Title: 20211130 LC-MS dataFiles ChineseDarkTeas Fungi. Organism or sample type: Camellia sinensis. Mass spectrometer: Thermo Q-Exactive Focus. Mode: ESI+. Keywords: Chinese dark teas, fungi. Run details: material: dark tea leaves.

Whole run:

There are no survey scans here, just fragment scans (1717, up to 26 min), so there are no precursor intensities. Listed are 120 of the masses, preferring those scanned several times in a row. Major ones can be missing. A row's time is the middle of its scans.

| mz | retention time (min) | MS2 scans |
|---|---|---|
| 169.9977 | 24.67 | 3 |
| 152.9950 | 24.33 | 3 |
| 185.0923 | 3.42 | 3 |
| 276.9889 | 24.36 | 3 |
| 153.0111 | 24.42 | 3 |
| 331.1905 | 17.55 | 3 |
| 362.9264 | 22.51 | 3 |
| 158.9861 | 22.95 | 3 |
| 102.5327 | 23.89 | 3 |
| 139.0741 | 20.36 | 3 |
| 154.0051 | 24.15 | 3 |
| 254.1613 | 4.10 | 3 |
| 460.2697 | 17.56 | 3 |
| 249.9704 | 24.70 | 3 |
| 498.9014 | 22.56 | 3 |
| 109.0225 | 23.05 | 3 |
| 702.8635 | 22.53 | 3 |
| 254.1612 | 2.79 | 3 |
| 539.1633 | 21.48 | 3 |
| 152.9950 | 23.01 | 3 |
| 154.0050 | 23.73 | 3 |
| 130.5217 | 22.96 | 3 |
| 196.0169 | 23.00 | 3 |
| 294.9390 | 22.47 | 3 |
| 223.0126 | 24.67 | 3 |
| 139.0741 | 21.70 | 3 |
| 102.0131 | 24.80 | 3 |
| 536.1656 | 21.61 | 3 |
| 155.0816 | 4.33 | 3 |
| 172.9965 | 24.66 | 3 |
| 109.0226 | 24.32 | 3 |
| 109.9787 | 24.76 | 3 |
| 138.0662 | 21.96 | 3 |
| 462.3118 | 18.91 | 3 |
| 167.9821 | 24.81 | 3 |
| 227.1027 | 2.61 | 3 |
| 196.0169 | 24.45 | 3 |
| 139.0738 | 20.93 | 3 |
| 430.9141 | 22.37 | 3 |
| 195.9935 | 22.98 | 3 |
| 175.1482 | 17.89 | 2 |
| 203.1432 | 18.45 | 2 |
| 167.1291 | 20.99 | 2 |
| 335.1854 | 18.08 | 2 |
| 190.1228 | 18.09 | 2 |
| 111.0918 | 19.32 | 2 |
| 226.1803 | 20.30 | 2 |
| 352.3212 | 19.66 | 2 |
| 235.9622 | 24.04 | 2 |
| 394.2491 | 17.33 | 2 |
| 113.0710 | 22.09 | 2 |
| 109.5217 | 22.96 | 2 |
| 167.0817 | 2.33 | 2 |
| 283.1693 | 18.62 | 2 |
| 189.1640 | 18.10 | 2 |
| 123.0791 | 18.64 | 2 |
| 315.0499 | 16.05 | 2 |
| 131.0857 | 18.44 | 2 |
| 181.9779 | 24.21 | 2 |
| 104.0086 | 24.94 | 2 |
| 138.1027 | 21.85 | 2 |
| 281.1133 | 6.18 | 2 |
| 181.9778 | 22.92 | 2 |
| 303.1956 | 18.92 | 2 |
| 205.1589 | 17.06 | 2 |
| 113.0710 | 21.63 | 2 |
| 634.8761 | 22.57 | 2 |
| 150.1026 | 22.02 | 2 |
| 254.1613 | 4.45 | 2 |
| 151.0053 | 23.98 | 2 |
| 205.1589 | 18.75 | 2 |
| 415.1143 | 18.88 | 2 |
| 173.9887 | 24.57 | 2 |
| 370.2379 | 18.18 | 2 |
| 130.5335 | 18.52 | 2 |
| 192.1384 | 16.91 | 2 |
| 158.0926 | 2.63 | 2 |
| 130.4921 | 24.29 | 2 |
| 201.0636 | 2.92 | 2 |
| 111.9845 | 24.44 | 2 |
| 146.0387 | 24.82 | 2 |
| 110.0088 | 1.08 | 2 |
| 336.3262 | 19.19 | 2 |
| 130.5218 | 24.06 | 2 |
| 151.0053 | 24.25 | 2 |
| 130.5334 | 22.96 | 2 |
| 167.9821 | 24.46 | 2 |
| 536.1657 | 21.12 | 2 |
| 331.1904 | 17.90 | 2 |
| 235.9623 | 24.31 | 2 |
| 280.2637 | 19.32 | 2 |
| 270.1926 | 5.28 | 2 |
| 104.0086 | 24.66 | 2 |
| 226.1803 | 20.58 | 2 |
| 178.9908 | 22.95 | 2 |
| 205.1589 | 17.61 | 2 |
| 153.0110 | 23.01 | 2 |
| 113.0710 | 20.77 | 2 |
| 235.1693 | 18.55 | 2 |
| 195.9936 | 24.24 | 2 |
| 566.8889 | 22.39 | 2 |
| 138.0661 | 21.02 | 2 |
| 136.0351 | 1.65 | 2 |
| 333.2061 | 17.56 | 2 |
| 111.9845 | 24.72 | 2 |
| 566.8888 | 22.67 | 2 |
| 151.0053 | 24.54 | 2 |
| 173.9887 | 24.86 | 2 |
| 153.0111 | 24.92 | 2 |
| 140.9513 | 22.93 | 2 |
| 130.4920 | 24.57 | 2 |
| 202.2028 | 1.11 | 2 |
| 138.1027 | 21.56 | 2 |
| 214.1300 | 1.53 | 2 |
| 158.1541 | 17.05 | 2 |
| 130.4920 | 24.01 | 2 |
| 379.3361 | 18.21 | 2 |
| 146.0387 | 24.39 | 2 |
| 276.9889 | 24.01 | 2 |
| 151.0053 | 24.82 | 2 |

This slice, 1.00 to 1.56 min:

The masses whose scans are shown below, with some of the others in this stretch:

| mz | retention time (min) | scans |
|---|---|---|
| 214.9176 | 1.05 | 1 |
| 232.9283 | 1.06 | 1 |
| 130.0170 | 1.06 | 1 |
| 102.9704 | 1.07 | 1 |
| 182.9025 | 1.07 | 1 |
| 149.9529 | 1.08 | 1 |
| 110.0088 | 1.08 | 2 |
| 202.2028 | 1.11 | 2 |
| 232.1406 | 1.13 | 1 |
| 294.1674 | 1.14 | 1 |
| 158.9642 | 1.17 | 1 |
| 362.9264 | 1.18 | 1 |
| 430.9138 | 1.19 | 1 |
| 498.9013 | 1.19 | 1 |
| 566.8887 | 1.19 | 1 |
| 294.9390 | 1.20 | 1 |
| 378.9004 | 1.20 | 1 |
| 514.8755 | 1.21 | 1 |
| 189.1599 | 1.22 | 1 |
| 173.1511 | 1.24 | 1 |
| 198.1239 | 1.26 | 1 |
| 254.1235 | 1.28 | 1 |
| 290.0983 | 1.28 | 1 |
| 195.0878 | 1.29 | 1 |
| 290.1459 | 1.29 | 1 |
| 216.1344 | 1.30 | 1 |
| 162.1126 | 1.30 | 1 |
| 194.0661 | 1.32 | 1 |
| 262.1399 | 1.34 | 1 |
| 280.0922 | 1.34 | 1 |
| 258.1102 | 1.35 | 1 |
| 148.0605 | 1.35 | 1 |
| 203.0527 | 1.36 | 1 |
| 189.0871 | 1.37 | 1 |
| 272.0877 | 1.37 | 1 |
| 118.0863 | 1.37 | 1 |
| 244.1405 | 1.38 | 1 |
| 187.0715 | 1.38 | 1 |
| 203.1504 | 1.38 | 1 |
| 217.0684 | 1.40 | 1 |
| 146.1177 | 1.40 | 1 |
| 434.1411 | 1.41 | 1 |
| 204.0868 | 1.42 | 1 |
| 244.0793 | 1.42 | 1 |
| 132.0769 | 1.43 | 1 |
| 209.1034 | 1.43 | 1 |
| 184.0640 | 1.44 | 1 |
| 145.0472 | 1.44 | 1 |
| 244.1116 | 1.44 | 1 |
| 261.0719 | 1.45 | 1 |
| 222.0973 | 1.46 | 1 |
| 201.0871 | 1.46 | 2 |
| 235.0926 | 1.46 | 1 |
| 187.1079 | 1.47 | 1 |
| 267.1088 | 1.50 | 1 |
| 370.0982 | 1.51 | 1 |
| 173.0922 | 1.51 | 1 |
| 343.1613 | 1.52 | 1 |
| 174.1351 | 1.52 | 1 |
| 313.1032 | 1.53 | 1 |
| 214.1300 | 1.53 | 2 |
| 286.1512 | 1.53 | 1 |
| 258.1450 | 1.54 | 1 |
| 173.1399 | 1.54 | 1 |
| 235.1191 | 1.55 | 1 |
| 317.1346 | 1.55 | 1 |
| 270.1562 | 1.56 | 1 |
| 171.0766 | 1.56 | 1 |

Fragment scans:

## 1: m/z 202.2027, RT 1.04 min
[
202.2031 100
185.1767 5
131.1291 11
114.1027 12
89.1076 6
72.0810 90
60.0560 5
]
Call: C9H24N5+; most likely C9H23N5 as [M+H]+. No structure assigned. Class: Organonitrogen compounds.
Structure candidates for C9H23N5 [M+H]+, most likely first: 13% NCCCCN=C(N)NCCCCN (in silico) | 3% N=C(N)N(CCCCN)CCCCN (in silico) | 84% other
Annotated peaks: 72.0810 C4H10N+ (loss of C5H14N4) | 89.1076 C4H13N2+ (loss of C5H11N3) | 114.1027 C5H12N3+ (loss of C4H12N2) | 131.1291 C5H15N4+ (loss of C4H9N) | 185.1767 C9H21N4+ (loss of NH3) | 202.2031 C9H24N5+ precursor

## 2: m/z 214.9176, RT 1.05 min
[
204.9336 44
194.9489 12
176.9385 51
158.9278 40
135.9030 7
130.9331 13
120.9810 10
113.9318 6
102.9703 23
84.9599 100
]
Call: Likely inorganic or metal-containing ion.

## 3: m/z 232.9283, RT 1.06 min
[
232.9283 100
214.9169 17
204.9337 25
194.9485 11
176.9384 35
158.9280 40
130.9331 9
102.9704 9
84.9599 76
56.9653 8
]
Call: Likely inorganic or metal-containing ion.

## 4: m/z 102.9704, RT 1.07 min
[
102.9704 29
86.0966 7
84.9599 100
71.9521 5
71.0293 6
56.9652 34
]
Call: Likely inorganic or metal-containing ion.

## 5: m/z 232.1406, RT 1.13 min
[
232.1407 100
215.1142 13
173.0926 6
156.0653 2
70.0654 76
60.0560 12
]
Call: Tentatively Arginylglycine, N=C(N)NCCCC(N)C(=O)NCC(=O)O or a related isomer (C8H17N5O3, [M+H]+). Class: Carboxylic acids and derivatives.
Annotated peaks: 70.0654 C4H8N+ (loss of C4H10N4O3) | 173.0926 C7H13N2O3+ (loss of CH5N3) | 215.1142 C8H15N4O3+ (loss of NH3) | 232.1407 C8H18N5O3+ precursor

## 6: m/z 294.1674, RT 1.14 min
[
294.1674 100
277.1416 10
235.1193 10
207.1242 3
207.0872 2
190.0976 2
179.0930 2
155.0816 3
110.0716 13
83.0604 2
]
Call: C12H20N7O2+; most likely C12H19N7O2 as [M+H]+. No structure assigned.
Annotated peaks: 83.0604 C4H7N2+ | 110.0716 C5H8N3+ (loss of C7H12N4O2) | 155.0816 C7H11N2O2+ (loss of C5H9N5) | 179.0930 C8H11N4O+ (loss of C4H9N3O) | 190.0976 C10H12N3O+ (loss of C2H8N4O) | 207.0872 C9H11N4O2+ (loss of C3H9N3) | 207.1242 C10H15N4O+ (loss of C2H5N3O) | 235.1193 C11H15N4O2+ (loss of CH5N3) | 277.1416 C12H17N6O2+ (loss of NH3) | 294.1674 C12H20N7O2+ precursor

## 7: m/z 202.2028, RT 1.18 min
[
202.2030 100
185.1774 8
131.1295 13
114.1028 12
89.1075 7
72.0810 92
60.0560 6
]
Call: C9H24N5+; most likely C9H23N5 as [M+H]+. No structure assigned. Class: Organonitrogen compounds.
Structure candidates for C9H23N5 [M+H]+, most likely first: 13% NCCCCN=C(N)NCCCCN (in silico) | 3% N=C(N)N(CCCCN)CCCCN (in silico) | 84% other
Annotated peaks: 72.0810 C4H10N+ (loss of C5H14N4) | 89.1075 C4H13N2+ (loss of C5H11N3) | 114.1028 C5H12N3+ (loss of C4H12N2) | 131.1295 C5H15N4+ (loss of C4H9N) | 185.1774 C9H21N4+ (loss of NH3) | 202.2030 C9H24N5+ precursor

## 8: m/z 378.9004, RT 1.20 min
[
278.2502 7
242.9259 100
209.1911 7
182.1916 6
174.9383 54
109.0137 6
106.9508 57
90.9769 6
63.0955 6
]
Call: Likely inorganic or metal-containing ion.

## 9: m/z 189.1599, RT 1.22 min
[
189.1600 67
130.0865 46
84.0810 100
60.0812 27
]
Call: Composition C9H21N2O2+; not identified further. Class: Carboxylic acids and derivatives.
Annotated peaks: 60.0812 C3H10N+ (loss of C6H11NO2) | 84.0810 C5H10N+ (loss of C4H11NO2) | 130.0865 C6H12NO2+ (loss of C3H9N) | 189.1600 C9H21N2O2+ precursor

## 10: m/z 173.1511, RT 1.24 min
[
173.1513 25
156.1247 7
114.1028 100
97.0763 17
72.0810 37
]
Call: [M+H]+ of C6H16N6, probably 1,4-diguanidinobutane, NC(N)=NCCCCN=C(N)N. Class: Organonitrogen compounds.
Structure candidates for C6H16N6 [M+H]+, most likely first: 72% 1,4-diguanidinobutane, NC(N)=NCCCCN=C(N)N | 4% 1-[3-(diaminomethylideneamino)-2-methylpropyl]guanidine, CC(CN=C(N)N)CNC(=N)N | 24% other
Annotated peaks: 114.1028 C5H12N3+ (loss of CH5N3) | 156.1247 C6H14N5+ (loss of NH3) | 173.1513 C6H17N6+ precursor

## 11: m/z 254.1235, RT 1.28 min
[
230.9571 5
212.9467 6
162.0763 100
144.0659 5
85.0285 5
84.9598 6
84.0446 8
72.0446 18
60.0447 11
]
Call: Ion formula probably C9H20NO7+.
Annotated peaks: 60.0447 C2H6NO+ (loss of C7H14O6) | 72.0446 C3H6NO+ (loss of C6H14O6) | 84.0446 C4H6NO+ | 85.0285 C4H5O2+ | 144.0659 C6H10NO3+ | 162.0763 C6H12NO4+ (loss of C3H8O3)

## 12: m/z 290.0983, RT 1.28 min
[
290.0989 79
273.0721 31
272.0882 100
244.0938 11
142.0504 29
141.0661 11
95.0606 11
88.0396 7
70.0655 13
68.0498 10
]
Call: Composition C10H16N3O7+; not identified further.
Annotated peaks: 68.0498 C4H6N+ | 70.0655 C4H8N+ | 88.0396 C3H6NO2+ | 95.0606 C5H7N2+ (loss of C5H9NO7) | 141.0661 C6H9N2O2+ (loss of C4H7NO5) | 142.0504 C6H8NO3+ (loss of C4H8N2O4) | 244.0938 C9H14N3O5+ (loss of CH2O2) | 272.0882 C10H14N3O6+ (loss of H2O) | 273.0721 C10H13N2O7+ (loss of NH3) | 290.0989 C10H16N3O7+ precursor

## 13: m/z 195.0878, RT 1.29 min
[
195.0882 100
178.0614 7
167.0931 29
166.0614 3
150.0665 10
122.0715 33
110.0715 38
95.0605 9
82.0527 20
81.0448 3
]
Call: Composition C8H11N4O2+; not identified further. Class: Carboxylic acids and derivatives.
Annotated peaks: 81.0448 C4H5N2+ (loss of C4H6N2O2) | 95.0605 C5H7N2+ (loss of C3H4N2O2) | 110.0715 C5H8N3+ (loss of C3H3NO2) | 122.0715 C6H8N3+ (loss of C2H3NO2) | 150.0665 C7H8N3O+ (loss of CH3NO) | 166.0614 C7H8N3O2+ (loss of CH3N) | 167.0931 C7H11N4O+ (loss of CO) | 178.0614 C8H8N3O2+ (loss of NH3) | 195.0882 C8H11N4O2+ precursor

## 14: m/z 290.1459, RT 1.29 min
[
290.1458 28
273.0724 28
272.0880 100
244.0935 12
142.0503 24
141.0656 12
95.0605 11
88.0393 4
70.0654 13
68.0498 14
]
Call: Small ions: 95.0605 C5H7N2+, 70.0654 C4H8N+, 68.0498 C4H6N+.

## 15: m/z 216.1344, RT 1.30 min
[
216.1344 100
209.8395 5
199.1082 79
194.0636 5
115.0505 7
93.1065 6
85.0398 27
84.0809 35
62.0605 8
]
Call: C9H18N3O3+; most likely C9H17N3O3 as [M+H]+. No structure assigned.
Annotated peaks: 62.0605 C2H8NO+ (loss of C7H10N2O2) | 84.0809 C5H10N+ (loss of C4H8N2O3) | 85.0398 C3H5N2O+ (loss of C6H13NO2) | 115.0505 C4H7N2O2+ (loss of C5H11NO) | 199.1082 C9H15N2O3+ (loss of NH3) | 216.1344 C9H18N3O3+ precursor

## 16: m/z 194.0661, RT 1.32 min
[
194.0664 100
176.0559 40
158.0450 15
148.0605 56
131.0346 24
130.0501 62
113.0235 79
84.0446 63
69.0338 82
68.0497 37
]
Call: C6H12NO6+; most likely C6H11NO6 as [M+H]+. No structure assigned.
Structure candidates for C6H11NO6 [M+H]+, most likely first: 9% 5-amino-2,3-dihydroxyhexanedioic acid, NC(CC(O)C(O)C(=O)O)C(=O)O | 9% 2-amino-3,4-dihydroxyhexanedioic acid, NC(C(=O)O)C(O)C(O)CC(=O)O | 7% NC(C(=O)O)C(O)CC(O)C(=O)O (in silico) | 75% other
Annotated peaks: 68.0497 C4H6N+ (loss of C2H6O6) | 69.0338 C4H5O+ (loss of C2H7NO5) | 84.0446 C4H6NO+ (loss of C2H6O5) | 113.0235 C5H5O3+ | 130.0501 C5H8NO3+ (loss of CH2O2 + H2O) | 131.0346 C5H7O4+ (loss of CH5NO2) | 148.0605 C5H10NO4+ (loss of CH2O2) | 158.0450 C6H8NO4+ (loss of 2 H2O) | 176.0559 C6H10NO5+ (loss of H2O) | 194.0664 C6H12NO6+ precursor

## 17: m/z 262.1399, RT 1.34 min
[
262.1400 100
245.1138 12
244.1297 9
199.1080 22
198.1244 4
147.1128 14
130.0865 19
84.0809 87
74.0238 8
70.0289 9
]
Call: C10H20N3O5+; most likely C10H19N3O5 as [M+H]+. No structure assigned. Class: Carboxylic acids and derivatives.
Structure candidates for C10H19N3O5 [M+H]+, most likely first: 14% N6-beta-Aspartyllysine, NC(CCCCNC(=O)CC(N)C(=O)O)C(=O)O | 86% other
Annotated peaks: 70.0289 C3H4NO+ (loss of C7H16N2O4) | 74.0238 C2H4NO2+ (loss of C8H16N2O3) | 84.0809 C5H10N+ (loss of C5H10N2O5) | 130.0865 C6H12NO2+ (loss of C4H8N2O3) | 147.1128 C6H15N2O2+ (loss of C4H5NO3) | 198.1244 C9H16N3O2+ (loss of CH2O2 + H2O) | 199.1080 C9H15N2O3+ (loss of CH5NO2) | 244.1297 C10H18N3O4+ (loss of H2O) | 245.1138 C10H17N2O5+ (loss of NH3) | 262.1400 C10H20N3O5+ precursor

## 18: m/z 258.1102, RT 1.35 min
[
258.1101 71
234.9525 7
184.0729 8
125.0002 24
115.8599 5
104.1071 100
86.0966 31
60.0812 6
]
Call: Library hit: Glycero-3-phosphocholine; C8H21NO6P; [M]+; C[N+](C)(C)CCOP(=O)(O)OCC(O)CO. Compound class: Glycerophospholipids.
Annotated peaks: 60.0812 C3H10N+ (loss of C5H11O6P) | 86.0966 C5H12N+ (loss of C3H9O6P) | 104.1071 C5H14NO+ (loss of C3H7O5P) | 125.0002 C2H6O4P+ (loss of C6H15NO2) | 184.0729 C5H15NO4P+ (loss of C3H6O2) | 258.1101 C8H21NO6P+ precursor

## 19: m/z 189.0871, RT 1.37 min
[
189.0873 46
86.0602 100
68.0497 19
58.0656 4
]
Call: C7H13N2O4+; most likely C7H12N2O4 as [M+H]+. No structure assigned. Class: Carboxylic acids and derivatives.
Structure candidates for C7H12N2O4 [M+H]+, most likely first: 46% O=C(O)CNC(=O)C1CC(O)CN1 | 54% other
Annotated peaks: 58.0656 C3H8N+ (loss of C4H5NO4) | 68.0497 C4H6N+ (loss of C3H7NO4) | 86.0602 C4H8NO+ (loss of C3H5NO3) | 189.0873 C7H13N2O4+ precursor

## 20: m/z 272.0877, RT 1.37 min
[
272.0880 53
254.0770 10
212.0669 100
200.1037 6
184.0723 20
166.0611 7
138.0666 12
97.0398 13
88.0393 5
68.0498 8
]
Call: C10H14N3O6+; most likely C10H13N3O6 as [M+H]+. No structure assigned.
Annotated peaks: 68.0498 C4H6N+ | 88.0393 C3H6NO2+ (loss of C7H8N2O4) | 97.0398 C4H5N2O+ (loss of C6H9NO5) | 138.0666 C6H8N3O+ (loss of C4H6O5) | 166.0611 C7H8N3O2+ (loss of C3H6O4) | 200.1037 C8H14N3O3+ (loss of C2O3) | 212.0669 C8H10N3O4+ (loss of C2H4O2) | 254.0770 C10H12N3O5+ (loss of H2O) | 272.0880 C10H14N3O6+ precursor

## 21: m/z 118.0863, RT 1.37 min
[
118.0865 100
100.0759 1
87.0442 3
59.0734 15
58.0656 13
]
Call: Composition C5H12NO2+; not identified further. May be an in-source fragment.
Annotated peaks: 58.0656 C3H8N+ (loss of C2H4O2) | 87.0442 C4H7O2+ (loss of CH5N) | 100.0759 C5H10NO+ (loss of H2O) | 118.0865 C5H12NO2+ precursor

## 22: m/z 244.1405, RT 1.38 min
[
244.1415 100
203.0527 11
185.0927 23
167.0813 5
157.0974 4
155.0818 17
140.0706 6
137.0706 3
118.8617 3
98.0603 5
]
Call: Ion formula probably C9H18N5O3+.
Structure candidates for C9H17N5O3 [M+H]+, most likely first: 14% N=C(N)NCCCC1NC(=O)C(CO)NC1=O (in silico) | 86% other
Annotated peaks: 98.0603 C5H8NO+ (loss of C4H10N4O2) | 137.0706 C7H9N2O+ (loss of C2H9N3O2) | 140.0706 C7H10NO2+ (loss of C2H8N4O) | 155.0818 C7H11N2O2+ (loss of C2H7N3O) | 157.0974 C7H13N2O2+ (loss of C2H5N3O) | 167.0813 C8H11N2O2+ (loss of CH7N3O) | 185.0927 C8H13N2O3+ (loss of CH5N3) | 244.1415 C9H18N5O3+ precursor

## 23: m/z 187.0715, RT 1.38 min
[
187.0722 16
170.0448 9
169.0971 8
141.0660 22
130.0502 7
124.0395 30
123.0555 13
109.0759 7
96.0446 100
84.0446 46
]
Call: Composition C7H11N2O4+; not identified further. Class: Carboxylic acids and derivatives.
Annotated peaks: 84.0446 C4H6NO+ (loss of C3H5NO3) | 96.0446 C5H6NO+ (loss of C2H5NO3) | 109.0759 C6H9N2+ (loss of CH2O4) | 123.0555 C6H7N2O+ (loss of CH2O2 + H2O) | 124.0395 C6H6NO2+ (loss of CH5NO2) | 130.0502 C5H8NO3+ (loss of C2H3NO) | 141.0660 C6H9N2O2+ (loss of CH2O2) | 170.0448 C7H8NO4+ (loss of NH3) | 187.0722 C7H11N2O4+ precursor

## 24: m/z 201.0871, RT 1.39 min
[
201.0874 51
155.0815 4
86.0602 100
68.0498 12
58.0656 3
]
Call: C8H13N2O4+; most likely C8H12N2O4 as [M+H]+. No structure assigned. Class: Carboxylic acids and derivatives.
Annotated peaks: 68.0498 C4H6N+ (loss of C4H7NO4) | 86.0602 C4H8NO+ (loss of C4H5NO3) | 201.0874 C8H13N2O4+ precursor

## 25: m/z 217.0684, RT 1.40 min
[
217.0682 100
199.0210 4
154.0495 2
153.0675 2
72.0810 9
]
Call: Ion formula probably C7H14NaO6+. Another ion of the same compound would help confirm this.

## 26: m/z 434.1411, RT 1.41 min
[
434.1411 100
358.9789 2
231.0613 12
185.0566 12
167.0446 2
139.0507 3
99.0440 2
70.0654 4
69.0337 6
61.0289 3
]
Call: Losses from the precursor: C8H13NO5 to 231.0613. Small ions: 139.0507 C6H7N2O2+, 99.0440 C5H7O2+, 70.0654 C4H8N+, 69.0337 C4H5O+, 61.0289 C2H5O2+. Possible markers: 70.0654 (proline immonium). Tentative formulas, best first: C16H24N3O11+ 0.47.

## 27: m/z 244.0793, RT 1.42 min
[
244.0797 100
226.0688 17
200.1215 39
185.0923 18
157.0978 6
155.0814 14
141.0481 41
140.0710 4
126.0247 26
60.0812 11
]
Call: C8H15NNaO6+; most likely C8H15NO6 as [M+Na]+. No structure assigned.

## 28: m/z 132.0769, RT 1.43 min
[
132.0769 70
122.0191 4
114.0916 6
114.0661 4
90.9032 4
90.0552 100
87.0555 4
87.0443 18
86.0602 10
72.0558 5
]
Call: Tentative: Creatine (C4H9N3O2, [M+H]+), CN(CC(=O)O)C(=N)N, or a close isomer. Class: Organic acids and derivatives > Carboxylic acids and derivatives.
Annotated peaks: 87.0555 C3H7N2O+ (loss of CH3NO) | 90.0552 C3H8NO2+ (loss of CH2N2) | 114.0661 C4H8N3O+ (loss of H2O) | 132.0769 C4H10N3O2+ precursor

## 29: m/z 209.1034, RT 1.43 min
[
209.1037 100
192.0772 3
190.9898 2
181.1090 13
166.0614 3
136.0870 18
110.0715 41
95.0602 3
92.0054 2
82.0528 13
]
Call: Composition C9H13N4O2+; not identified further. Class: Carboxylic acids and derivatives.
Annotated peaks: 95.0602 C5H7N2+ (loss of C4H6N2O2) | 110.0715 C5H8N3+ (loss of C4H5NO2) | 136.0870 C7H10N3+ (loss of C2H3NO2) | 166.0614 C7H8N3O2+ (loss of C2H5N) | 181.1090 C8H13N4O+ (loss of CO) | 192.0772 C9H10N3O2+ (loss of NH3) | 209.1037 C9H13N4O2+ precursor

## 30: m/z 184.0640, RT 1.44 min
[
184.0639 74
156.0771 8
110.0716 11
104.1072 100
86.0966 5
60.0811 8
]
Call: Composition C5H14NO4S+; not identified further. Class: Organic sulfuric acids and derivatives.
Annotated peaks: 60.0811 C3H10N+ (loss of C2H4O4S) | 86.0966 C5H12N+ (loss of H2O4S) | 104.1072 C5H14NO+ (loss of SO3) | 184.0639 C5H14NO4S+ precursor

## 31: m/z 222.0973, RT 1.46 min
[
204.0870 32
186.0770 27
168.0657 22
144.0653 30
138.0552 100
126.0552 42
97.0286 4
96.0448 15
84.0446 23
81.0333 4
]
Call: Appears at about the same time as scan 27, and the two masses fit one molecule, C8H15NO6, as [M+Na]+ there and [M+H]+ here. Neutral formula C8H15NO6 ([M+H]+); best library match N-acetylglucosamine, SMILES CC(=O)NC1C(O)OC(CO)C(O)C1O. Could also be N-Acetyl-D-Mannosamine (CC(=O)NC(C=O)C(O)C(O)C(O)CO). Compound class: Organic oxygen compounds / Organooxygen compounds.
Annotated peaks: 81.0333 C5H5O+ | 84.0446 C4H6NO+ (loss of C4H10O5) | 96.0448 C5H6NO+ | 97.0286 C5H5O2+ | 126.0552 C6H8NO2+ | 138.0552 C7H8NO2+ | 144.0653 C6H10NO3+ (loss of C2H6O3) | 168.0657 C8H10NO3+ (loss of 3 H2O) | 186.0770 C8H12NO4+ (loss of 2 H2O) | 204.0870 C8H14NO5+ (loss of H2O)

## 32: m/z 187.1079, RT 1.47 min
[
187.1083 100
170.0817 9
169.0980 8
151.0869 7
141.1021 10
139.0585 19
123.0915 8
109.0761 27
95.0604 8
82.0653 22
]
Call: Composition C8H15N2O3+; not identified further.
Structure candidates for C8H14N2O3 [M+H]+, most likely first: 16% 2-acetamido-5-iminohexanoic acid, CC(=N)CCC(NC(C)=O)C(=O)O | 12% CC(=O)C(=N)CCCC(N)C(=O)O (in silico) | 8% 2-acetamido-6-aminohex-4-enoic acid, CC(=O)NC(CC=CCN)C(=O)O | 64% other
Annotated peaks: 82.0653 C5H8N+ (loss of C3H7NO3) | 95.0604 C5H7N2+ (loss of C3H8O3) | 109.0761 C6H9N2+ (loss of C2H6O3) | 123.0915 C7H11N2+ (loss of CH2O2 + H2O) | 141.1021 C7H13N2O+ (loss of CH2O2) | 151.0869 C8H11N2O+ (loss of 2 H2O) | 169.0980 C8H13N2O2+ (loss of H2O) | 170.0817 C8H12NO3+ (loss of NH3) | 187.1083 C8H15N2O3+ precursor

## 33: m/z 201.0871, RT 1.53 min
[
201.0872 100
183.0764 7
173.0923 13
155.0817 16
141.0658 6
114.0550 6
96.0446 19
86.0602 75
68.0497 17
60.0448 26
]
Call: C8H13N2O4+; most likely C8H12N2O4 as [M+H]+. No structure assigned. Class: Carboxylic acids and derivatives.
Structure candidates for C8H12N2O4 [M+H]+, most likely first: 28% O=C1C(CO)N=C(O)C2CC(O)CN12 | 5% O=C1NC(CO)C(=O)N2CCOCC12 | 4% O=C1NC(CO)C(=O)N2CCC(O)C12 (in silico) | 63% other
Annotated peaks: 60.0448 C2H6NO+ (loss of C6H7NO3) | 68.0497 C4H6N+ (loss of C4H7NO4) | 86.0602 C4H8NO+ (loss of C4H5NO3) | 96.0446 C5H6NO+ (loss of C3H7NO3) | 114.0550 C5H8NO2+ (loss of C3H5NO2) | 141.0658 C6H9N2O2+ (loss of C2H4O2) | 155.0817 C7H11N2O2+ (loss of CH2O2) | 173.0923 C7H13N2O3+ (loss of CO) | 183.0764 C8H11N2O3+ (loss of H2O) | 201.0872 C8H13N2O4+ precursor

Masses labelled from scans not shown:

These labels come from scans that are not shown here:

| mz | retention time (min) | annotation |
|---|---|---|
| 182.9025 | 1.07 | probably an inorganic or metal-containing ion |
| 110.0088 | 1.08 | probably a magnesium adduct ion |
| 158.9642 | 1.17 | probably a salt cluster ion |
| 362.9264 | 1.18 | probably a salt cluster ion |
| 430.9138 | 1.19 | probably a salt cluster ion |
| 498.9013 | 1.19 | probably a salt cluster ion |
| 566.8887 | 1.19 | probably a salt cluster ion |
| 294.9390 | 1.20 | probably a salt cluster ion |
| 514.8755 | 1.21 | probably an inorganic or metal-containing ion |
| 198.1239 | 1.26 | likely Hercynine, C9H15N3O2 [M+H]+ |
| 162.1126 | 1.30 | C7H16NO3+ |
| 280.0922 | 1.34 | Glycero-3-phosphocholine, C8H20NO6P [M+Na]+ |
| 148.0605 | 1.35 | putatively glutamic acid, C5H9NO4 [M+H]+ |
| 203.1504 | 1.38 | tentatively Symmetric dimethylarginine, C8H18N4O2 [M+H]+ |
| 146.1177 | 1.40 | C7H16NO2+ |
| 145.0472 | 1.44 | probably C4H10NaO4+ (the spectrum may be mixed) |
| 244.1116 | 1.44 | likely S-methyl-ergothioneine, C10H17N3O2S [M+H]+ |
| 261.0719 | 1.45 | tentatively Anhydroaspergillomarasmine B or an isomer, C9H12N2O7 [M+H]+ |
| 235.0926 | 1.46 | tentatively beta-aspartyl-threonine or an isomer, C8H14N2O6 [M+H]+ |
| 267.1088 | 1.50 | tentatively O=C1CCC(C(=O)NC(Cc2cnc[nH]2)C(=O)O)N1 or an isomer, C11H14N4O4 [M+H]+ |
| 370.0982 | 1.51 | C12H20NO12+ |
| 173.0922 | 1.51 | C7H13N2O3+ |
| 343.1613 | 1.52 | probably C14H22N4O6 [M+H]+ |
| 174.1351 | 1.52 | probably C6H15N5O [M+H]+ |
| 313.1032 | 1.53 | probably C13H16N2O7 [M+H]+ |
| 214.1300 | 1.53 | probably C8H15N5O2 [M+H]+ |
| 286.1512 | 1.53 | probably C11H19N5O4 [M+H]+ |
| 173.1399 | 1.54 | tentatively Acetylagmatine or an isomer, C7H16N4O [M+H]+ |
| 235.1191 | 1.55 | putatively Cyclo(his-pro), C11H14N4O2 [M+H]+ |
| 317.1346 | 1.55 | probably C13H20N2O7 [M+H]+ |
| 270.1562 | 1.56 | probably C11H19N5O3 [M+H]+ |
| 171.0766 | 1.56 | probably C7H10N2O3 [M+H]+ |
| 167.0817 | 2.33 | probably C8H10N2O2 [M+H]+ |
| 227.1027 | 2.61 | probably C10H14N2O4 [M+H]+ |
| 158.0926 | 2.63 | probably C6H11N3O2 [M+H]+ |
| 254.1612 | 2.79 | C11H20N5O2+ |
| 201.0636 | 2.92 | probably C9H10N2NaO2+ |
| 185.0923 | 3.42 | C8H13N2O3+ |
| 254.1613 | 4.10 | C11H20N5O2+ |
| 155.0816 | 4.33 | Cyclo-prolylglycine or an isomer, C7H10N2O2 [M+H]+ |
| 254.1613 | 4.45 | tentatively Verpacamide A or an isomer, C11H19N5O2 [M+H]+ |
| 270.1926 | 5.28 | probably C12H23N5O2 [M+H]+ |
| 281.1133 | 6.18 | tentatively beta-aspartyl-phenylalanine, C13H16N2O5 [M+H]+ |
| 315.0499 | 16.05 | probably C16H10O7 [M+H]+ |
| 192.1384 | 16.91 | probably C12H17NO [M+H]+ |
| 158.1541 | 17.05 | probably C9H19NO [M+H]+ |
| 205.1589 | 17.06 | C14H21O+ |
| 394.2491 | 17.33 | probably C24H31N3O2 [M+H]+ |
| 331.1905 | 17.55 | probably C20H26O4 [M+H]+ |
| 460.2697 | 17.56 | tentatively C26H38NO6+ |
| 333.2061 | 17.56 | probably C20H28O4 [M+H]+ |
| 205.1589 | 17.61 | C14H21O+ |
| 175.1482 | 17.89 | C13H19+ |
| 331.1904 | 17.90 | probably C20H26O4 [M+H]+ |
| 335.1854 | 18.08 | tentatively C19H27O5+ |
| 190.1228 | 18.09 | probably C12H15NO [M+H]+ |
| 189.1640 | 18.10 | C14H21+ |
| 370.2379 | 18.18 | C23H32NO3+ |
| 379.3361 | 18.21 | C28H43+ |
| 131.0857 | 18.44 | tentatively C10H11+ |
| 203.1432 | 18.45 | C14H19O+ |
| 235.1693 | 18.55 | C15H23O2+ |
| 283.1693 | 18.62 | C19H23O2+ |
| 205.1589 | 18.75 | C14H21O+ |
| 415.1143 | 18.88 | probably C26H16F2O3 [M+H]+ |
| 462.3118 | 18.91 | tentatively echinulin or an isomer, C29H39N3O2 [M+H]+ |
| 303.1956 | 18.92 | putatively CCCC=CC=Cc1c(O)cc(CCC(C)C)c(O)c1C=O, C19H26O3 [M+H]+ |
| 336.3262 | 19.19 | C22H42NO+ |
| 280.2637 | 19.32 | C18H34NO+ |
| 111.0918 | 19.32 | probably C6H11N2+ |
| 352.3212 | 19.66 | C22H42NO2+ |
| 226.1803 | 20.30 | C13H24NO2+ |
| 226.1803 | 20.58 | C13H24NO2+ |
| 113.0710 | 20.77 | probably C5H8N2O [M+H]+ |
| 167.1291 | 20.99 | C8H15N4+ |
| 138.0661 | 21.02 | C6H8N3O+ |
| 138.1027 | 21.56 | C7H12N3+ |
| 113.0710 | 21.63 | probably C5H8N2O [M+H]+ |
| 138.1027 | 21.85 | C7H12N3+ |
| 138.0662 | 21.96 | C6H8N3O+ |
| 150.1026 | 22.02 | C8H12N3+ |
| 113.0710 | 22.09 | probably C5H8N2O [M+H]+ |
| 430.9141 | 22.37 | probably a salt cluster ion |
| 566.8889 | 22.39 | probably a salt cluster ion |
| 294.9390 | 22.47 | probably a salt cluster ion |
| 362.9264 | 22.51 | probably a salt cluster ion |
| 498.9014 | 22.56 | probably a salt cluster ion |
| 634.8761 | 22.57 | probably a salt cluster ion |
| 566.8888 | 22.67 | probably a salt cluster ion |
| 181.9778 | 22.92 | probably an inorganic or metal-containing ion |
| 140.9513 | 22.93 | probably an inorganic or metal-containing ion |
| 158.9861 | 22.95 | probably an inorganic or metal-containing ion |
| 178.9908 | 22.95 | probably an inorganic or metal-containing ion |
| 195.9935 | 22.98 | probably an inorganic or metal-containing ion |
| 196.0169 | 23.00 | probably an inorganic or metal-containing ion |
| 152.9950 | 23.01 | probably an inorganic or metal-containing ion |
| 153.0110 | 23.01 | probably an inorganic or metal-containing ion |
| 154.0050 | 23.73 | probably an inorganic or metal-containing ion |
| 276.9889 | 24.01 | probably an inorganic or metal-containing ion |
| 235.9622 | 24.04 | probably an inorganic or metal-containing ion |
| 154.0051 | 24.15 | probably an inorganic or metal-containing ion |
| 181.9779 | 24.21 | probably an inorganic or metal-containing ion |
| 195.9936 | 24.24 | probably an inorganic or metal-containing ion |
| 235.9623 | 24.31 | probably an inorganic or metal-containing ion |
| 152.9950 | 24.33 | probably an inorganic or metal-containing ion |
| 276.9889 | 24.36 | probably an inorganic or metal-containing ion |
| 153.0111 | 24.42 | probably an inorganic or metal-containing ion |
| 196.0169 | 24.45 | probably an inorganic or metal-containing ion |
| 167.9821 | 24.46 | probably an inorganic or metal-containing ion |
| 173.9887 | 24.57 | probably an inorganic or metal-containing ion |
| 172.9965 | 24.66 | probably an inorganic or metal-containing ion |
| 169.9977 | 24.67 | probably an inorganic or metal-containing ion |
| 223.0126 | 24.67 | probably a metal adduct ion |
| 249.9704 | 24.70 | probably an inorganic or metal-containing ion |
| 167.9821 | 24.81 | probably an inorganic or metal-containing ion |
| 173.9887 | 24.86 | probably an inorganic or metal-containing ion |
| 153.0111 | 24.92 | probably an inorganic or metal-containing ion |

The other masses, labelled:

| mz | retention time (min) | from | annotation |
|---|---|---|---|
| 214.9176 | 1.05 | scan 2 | probably an inorganic or metal-containing ion |
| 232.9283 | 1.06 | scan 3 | probably an inorganic or metal-containing ion |
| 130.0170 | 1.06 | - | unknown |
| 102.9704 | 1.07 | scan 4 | probably an inorganic or metal-containing ion |
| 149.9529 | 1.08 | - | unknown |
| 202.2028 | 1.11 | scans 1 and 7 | probably C9H23N5 [M+H]+ |
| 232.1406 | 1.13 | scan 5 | tentatively Arginylglycine or an isomer, C8H17N5O3 [M+H]+ |
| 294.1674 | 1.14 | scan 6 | probably C12H19N7O2 [M+H]+ |
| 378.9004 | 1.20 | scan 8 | probably an inorganic or metal-containing ion |
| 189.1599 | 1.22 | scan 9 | C9H21N2O2+ |
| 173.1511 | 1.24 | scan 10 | likely 1,4-diguanidinobutane, C6H16N6 [M+H]+ |
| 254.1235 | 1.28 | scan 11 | tentatively C9H20NO7+ |
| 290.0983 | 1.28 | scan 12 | C10H16N3O7+ |
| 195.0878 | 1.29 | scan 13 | C8H11N4O2+ |
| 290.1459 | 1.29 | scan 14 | unknown |
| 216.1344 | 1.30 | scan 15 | probably C9H17N3O3 [M+H]+ |
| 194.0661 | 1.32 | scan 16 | probably C6H11NO6 [M+H]+ |
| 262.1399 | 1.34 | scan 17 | probably C10H19N3O5 [M+H]+ |
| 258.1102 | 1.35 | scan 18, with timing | putatively Glycero-3-phosphocholine, C8H21NO6P [M]+, though it may just be [M+H]+ of the molecule that gives 280.0922 (Glycero-3-phosphocholine) |
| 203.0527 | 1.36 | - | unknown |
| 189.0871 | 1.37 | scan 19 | probably C7H12N2O4 [M+H]+ |
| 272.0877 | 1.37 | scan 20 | probably C10H13N3O6 [M+H]+ |
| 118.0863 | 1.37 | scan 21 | C5H12NO2+ |
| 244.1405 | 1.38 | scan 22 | tentatively C9H18N5O3+ |
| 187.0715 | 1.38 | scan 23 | C7H11N2O4+ |
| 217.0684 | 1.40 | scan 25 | tentatively C7H14NaO6+ |
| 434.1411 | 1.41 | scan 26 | unknown |
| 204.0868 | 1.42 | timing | probably [M+H-H2O]+ of the molecule that gives 222.0973 (putatively N-acetylglucosamine or an isomer) |
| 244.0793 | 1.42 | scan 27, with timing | probably [M+Na]+ of the molecule that gives 222.0973 (putatively N-acetylglucosamine or an isomer) |
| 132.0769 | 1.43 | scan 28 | tentatively Creatine or an isomer, C4H9N3O2 [M+H]+ |
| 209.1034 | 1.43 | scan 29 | C9H13N4O2+ |
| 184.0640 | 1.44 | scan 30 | C5H14NO4S+ |
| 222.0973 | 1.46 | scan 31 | putatively N-acetylglucosamine or an isomer, C8H15NO6 [M+H]+ |
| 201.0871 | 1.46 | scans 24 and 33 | probably C8H12N2O4 [M+H]+ |
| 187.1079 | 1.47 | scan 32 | C8H15N2O3+ |
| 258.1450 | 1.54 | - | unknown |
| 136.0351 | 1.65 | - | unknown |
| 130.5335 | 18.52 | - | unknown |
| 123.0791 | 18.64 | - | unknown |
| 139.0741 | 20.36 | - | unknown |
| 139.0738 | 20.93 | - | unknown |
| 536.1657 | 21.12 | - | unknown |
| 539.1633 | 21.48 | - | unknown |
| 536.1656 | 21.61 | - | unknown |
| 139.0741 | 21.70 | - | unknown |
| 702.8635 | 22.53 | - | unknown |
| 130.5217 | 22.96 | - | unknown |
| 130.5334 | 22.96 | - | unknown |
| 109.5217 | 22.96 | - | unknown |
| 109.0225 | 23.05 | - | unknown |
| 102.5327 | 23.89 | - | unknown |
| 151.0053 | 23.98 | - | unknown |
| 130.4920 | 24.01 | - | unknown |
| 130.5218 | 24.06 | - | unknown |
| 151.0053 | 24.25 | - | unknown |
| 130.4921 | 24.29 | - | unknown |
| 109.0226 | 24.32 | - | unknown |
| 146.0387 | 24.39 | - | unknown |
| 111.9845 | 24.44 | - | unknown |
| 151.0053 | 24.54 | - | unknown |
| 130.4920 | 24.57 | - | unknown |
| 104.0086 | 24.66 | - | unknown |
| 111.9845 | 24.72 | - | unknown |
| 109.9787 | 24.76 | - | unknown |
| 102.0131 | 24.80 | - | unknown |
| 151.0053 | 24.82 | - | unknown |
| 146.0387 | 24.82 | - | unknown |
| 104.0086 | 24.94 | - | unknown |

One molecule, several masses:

- At 1.46 min, 3 masses probably come from one molecule, putatively N-acetylglucosamine or an isomer (C8H15NO6): 222.0973 [M+H]+, 244.0793 [M+Na]+ and 204.0868 [M+H-H2O]+.